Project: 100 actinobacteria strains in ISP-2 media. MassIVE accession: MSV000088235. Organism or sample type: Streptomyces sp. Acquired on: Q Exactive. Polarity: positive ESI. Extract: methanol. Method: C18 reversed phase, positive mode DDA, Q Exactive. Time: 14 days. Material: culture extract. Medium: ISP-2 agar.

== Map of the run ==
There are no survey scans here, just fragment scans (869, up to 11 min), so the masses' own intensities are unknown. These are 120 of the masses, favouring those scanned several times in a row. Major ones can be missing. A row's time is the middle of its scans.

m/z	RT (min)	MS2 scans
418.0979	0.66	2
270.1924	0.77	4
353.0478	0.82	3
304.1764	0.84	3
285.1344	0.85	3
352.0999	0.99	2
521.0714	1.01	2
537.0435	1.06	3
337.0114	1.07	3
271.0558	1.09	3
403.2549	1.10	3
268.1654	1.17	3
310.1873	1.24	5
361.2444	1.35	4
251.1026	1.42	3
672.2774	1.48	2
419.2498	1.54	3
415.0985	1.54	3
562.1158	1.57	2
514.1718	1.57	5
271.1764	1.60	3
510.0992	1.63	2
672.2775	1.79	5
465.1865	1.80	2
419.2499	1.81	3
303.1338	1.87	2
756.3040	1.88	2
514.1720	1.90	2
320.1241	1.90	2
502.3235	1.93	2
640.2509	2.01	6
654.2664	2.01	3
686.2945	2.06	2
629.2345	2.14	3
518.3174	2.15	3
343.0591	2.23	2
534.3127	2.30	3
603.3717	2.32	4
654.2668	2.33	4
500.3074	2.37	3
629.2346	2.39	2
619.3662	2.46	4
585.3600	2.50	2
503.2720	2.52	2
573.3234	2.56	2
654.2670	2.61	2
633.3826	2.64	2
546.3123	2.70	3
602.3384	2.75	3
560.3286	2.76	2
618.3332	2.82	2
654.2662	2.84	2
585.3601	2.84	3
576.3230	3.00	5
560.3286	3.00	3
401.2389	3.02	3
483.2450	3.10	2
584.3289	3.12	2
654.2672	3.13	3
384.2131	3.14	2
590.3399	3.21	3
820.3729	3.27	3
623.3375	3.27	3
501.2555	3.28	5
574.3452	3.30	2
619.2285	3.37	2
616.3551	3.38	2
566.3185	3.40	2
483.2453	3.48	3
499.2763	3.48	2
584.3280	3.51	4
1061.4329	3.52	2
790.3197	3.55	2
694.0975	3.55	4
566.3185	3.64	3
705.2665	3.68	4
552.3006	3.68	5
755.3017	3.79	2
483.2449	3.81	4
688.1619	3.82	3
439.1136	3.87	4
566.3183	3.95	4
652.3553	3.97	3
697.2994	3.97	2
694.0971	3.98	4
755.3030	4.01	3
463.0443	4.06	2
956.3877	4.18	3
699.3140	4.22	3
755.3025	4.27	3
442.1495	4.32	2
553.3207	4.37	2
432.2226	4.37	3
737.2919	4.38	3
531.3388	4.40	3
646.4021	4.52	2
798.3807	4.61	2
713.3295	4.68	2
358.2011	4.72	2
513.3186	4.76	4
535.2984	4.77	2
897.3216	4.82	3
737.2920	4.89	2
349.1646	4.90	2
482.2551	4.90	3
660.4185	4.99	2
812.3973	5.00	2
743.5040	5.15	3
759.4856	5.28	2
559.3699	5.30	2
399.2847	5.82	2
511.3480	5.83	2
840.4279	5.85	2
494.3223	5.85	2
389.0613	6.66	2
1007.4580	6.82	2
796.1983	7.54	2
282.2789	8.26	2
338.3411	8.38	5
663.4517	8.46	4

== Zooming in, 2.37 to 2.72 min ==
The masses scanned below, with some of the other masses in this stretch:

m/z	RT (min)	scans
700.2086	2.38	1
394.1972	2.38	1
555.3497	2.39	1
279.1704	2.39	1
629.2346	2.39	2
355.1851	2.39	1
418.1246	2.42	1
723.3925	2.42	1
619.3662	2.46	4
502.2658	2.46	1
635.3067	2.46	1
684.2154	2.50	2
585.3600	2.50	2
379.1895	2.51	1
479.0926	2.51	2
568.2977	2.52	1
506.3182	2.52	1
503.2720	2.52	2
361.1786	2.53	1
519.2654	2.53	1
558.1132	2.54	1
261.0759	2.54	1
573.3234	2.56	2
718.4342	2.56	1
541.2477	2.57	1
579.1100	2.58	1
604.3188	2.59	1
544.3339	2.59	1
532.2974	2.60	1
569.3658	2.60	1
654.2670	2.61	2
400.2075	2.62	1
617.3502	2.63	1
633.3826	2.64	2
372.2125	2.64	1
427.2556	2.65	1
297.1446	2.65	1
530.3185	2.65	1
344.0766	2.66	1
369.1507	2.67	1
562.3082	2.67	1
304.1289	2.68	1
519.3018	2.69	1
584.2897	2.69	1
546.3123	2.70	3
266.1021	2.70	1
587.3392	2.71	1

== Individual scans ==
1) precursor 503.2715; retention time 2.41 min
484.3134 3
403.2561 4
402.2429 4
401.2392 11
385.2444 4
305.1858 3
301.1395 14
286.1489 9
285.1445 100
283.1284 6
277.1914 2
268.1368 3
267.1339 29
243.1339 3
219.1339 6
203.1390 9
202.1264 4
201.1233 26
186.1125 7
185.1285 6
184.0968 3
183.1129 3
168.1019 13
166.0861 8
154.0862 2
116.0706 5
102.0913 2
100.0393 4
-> Ion formula probably C22H39N4O9+.

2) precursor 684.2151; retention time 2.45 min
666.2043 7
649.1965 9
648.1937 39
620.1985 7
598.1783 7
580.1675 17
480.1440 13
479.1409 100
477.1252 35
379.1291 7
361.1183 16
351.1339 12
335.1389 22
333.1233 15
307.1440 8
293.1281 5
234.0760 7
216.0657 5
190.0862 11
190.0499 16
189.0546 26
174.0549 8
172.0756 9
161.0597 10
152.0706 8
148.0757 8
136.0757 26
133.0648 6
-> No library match. No confident formula. Losses from the precursor: 2 H2O to 648.1937. Small ions: 152.0706 C8H10NO2+.

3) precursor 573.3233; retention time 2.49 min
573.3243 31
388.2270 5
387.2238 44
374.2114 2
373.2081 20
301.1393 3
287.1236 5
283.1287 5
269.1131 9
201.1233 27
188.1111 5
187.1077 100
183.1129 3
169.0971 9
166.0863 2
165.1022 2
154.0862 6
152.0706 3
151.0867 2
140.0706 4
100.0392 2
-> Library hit: 1,11,21-trihydroxy-1,6,11,16,21,26-hexazacyclohentriacontane-2,5,12,15,22,25-hexone; C25H44N6O9; [M+H]+; O=C1CCC(=O)N(O)CCCCCNC(=O)CCC(=O)N(O)CCCCNC(=O)CCC(=O)N(O)CCCCN1.

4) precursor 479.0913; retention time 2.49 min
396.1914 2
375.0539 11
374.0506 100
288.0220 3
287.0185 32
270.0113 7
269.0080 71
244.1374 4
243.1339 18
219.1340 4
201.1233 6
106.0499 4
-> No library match. Formula candidates: C20H19N2O12+, score 0.17.

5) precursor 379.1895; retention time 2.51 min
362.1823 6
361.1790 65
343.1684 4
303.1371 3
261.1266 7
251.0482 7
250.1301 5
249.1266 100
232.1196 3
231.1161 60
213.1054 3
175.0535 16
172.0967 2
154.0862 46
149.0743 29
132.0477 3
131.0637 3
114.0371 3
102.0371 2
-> C16H31N2O6S+; most likely C16H30N2O6S as [M+H]+. No structure assigned.

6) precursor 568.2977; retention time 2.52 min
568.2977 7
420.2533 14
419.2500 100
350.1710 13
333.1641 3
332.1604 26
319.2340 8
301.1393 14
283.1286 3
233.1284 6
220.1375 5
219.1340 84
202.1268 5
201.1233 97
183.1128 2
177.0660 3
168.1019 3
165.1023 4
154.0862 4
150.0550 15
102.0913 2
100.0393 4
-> Ion formula probably C26H42N5O9+.

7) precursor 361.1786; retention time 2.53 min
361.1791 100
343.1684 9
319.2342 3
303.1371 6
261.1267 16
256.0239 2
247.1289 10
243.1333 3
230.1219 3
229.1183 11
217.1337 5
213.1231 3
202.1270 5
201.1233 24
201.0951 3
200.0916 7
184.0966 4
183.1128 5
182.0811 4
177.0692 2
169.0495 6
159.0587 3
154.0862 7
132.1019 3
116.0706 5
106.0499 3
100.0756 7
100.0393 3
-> C16H29N2O5S+; most likely C16H28N2O5S as [M+H]+. No structure assigned.

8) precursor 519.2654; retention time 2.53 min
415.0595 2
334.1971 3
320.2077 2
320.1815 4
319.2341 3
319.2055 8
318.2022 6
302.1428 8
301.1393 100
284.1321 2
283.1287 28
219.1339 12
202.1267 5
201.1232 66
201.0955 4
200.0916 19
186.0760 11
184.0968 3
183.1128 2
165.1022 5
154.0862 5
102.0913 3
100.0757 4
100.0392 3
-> C22H39N4O10+; most likely C22H38N4O10 as [M+H]+. No structure assigned. Likely class: Fatty Acyls.
Possible structures for C22H38N4O10 [M+H]+ (probability): O=C(O)CCC(=O)NCCCCCN(O)C(=O)CCC(=O)NCCCCCN(O)C(=O)CCC(=O)O (in silico) 0.22; other 0.78

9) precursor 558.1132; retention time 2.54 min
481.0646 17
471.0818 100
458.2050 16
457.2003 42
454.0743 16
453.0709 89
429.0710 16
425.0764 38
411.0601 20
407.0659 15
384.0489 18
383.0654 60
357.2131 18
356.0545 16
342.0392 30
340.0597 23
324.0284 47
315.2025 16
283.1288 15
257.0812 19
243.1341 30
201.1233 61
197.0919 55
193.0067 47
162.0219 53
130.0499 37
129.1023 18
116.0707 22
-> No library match. Formula candidates: C28H20N3O10+, score 0.12. Losses from the precursor: C5H7NO3 to 429.0710. Small ions: 130.0499 C5H8NO3+, 129.1023 C6H13N2O+, 116.0707 C5H10NO2+.

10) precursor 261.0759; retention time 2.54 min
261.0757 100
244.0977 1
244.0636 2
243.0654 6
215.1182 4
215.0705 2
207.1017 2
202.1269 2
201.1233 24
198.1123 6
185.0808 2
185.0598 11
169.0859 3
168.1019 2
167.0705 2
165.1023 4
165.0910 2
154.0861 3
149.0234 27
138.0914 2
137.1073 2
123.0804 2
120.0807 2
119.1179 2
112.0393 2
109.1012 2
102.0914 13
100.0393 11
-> The ion is C14H13O5+. A better scan would help confirm this.

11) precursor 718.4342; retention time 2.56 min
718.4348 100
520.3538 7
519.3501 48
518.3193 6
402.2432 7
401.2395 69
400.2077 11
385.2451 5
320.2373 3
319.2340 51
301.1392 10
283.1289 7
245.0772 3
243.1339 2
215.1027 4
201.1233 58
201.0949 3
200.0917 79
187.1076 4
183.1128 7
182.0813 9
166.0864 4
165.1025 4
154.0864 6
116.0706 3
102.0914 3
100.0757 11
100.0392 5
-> C32H60N7O11+; most likely C32H59N7O11 as [M+H]+. No structure assigned.

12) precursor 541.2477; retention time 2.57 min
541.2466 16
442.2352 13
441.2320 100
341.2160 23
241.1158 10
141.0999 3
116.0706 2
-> Elutes with scan 8, and the two masses fit one molecule, C22H38N4O10, as [M+H]+ there and [M+Na]+ here. That would make the ion C22H38N4NaO10+.

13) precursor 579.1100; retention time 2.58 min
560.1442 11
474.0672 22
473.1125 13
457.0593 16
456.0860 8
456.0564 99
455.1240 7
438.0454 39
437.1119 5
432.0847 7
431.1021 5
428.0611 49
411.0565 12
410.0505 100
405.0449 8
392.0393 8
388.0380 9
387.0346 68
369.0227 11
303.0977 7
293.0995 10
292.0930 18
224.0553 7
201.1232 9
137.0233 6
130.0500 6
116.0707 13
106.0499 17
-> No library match. Formula candidates: C24H23N2O15+, score 0.15. Small ions: 130.0500 C5H8NO3+, 116.0707 C5H10NO2+, 106.0499 C3H8NO3+.

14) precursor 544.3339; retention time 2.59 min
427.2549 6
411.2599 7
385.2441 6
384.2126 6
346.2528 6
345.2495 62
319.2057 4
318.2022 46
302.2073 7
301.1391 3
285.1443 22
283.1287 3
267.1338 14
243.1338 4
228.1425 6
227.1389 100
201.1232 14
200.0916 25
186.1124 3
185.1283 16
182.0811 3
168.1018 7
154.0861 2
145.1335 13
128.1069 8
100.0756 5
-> Ion formula probably C25H46N5O8+. A better scan would help confirm this.

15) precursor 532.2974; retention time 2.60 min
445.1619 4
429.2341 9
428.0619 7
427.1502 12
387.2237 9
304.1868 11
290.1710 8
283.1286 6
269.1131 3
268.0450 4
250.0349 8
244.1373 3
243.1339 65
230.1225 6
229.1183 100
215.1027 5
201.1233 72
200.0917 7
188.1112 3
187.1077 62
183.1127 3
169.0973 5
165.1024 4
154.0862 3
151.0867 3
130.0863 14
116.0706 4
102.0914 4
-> Ion formula probably C23H42N5O9+.

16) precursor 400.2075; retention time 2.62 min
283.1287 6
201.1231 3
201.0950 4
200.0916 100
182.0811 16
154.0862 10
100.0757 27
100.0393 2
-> Ion formula probably C18H30N3O7+.

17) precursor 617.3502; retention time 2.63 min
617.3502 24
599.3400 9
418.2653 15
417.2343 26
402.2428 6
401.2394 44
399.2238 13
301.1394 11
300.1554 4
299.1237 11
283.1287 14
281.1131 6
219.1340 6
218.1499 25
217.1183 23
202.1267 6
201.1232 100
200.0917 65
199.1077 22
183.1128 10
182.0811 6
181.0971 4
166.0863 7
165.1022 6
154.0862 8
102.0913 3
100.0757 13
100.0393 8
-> [M+H]+ of C27H48N6O10; a weak lead is O=C1CCC(=O)N(O)CCCCCNC(=O)CCC(=O)N(O)CCCCCN(O)C(=O)CCC(=O)N(O)CCCCCN1 or something close to it. Likely class: Macrolactams.

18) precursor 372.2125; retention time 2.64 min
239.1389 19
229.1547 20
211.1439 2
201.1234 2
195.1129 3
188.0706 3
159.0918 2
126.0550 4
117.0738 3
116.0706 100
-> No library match. Formula candidates: C17H30N3O6+, score 0.72. If right, neutral C17H29N3O6, [M+H]+. Small ions: 116.0706 C5H10NO2+.

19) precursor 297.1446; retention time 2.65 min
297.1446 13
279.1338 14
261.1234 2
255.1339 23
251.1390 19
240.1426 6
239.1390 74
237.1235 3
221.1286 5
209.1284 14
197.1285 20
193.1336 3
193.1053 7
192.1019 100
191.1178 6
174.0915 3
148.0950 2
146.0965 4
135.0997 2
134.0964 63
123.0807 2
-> C14H21N2O5+; most likely C14H20N2O5 as [M+H]+. No structure assigned. Likely class: Carboxylic acids and derivatives.
Possible structures for C14H20N2O5 [M+H]+ (probability): CC(=O)NC(CCCCn1cccc1C(=O)CO)C(=O)O (in silico) 0.11; CC(=O)NC(CCCCn1c(C=O)ccc1CO)C(=O)O (in silico) 0.03; other 0.86

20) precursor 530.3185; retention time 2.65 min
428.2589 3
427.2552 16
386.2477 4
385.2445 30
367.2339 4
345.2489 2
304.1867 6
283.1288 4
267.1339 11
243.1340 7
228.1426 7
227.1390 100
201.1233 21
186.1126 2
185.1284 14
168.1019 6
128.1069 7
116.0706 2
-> Ion formula probably C24H44N5O8+.

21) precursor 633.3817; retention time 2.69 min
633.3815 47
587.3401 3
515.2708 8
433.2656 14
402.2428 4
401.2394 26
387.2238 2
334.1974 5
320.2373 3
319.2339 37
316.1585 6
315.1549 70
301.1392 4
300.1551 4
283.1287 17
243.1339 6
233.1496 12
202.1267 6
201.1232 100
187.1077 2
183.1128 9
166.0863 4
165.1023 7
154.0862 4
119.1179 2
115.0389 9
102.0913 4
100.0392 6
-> C28H53N6O10+; most likely C28H52N6O10 as [M+H]+. No structure assigned. Likely class: Fatty Acyls.

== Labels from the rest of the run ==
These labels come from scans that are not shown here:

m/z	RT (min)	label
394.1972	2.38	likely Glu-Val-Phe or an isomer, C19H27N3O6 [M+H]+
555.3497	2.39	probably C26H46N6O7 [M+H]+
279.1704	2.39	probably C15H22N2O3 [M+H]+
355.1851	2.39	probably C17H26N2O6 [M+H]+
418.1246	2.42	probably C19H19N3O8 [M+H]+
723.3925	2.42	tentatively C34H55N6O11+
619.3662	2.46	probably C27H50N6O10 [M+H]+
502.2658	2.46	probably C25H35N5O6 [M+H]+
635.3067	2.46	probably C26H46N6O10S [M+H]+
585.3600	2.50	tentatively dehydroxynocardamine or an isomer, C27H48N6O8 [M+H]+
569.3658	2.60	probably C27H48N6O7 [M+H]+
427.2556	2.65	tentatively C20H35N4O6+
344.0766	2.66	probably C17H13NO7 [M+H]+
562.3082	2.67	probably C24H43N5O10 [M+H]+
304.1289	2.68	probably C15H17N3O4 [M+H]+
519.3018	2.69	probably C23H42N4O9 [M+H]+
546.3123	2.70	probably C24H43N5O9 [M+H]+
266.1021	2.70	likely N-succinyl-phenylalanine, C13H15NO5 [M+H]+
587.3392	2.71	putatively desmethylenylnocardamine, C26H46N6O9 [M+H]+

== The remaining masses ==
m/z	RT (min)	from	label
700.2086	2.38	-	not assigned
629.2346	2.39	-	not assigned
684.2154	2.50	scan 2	not assigned
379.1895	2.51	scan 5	probably C16H30N2O6S [M+H]+
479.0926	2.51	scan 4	not assigned
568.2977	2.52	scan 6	tentatively C26H42N5O9+
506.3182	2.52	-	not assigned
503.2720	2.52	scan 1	tentatively C22H39N4O9+
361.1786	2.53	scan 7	probably C16H28N2O5S [M+H]+
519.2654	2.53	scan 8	probably C22H38N4O10 [M+H]+
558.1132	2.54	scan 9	not assigned
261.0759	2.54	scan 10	probably C14H13O5+
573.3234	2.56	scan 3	putatively 1,11,21-trihydroxy-1,6,11,16,21,26-hexazacyclohentriacontane-2,5,12,15,22,25-hexone, C25H44N6O9 [M+H]+
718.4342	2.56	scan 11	probably C32H59N7O11 [M+H]+
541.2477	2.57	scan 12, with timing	probably [M+Na]+ of the molecule that gives 519.2654 (C22H38N4O10)
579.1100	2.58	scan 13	not assigned
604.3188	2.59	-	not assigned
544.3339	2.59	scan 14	tentatively C25H46N5O8+
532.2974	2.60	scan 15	tentatively C23H42N5O9+
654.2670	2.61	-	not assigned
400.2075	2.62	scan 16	tentatively C18H30N3O7+
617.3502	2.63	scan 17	tentatively O=C1CCC(=O)N(O)CCCCCNC(=O)CCC(=O)N(O)CCCCCN(O)C(=O)CCC(=O)N(O)CCCCCN1 or an isomer, C27H48N6O10 [M+H]+
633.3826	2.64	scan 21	probably C28H52N6O10 [M+H]+
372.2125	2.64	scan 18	not assigned
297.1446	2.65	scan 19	probably C14H20N2O5 [M+H]+
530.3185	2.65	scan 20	tentatively C24H44N5O8+
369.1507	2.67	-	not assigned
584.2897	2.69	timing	probably [M+Na]+ of the molecule that gives 562.3082 (C24H43N5O10)

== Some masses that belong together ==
- At 2.53 min, 2 masses probably come from one molecule, C22H38N4O10: 519.2654 [M+H]+ and 541.2477 [M+Na]+.
- At 2.67 min, 2 masses probably come from one molecule, C24H43N5O10: 562.3082 [M+H]+ and 584.2897 [M+Na]+.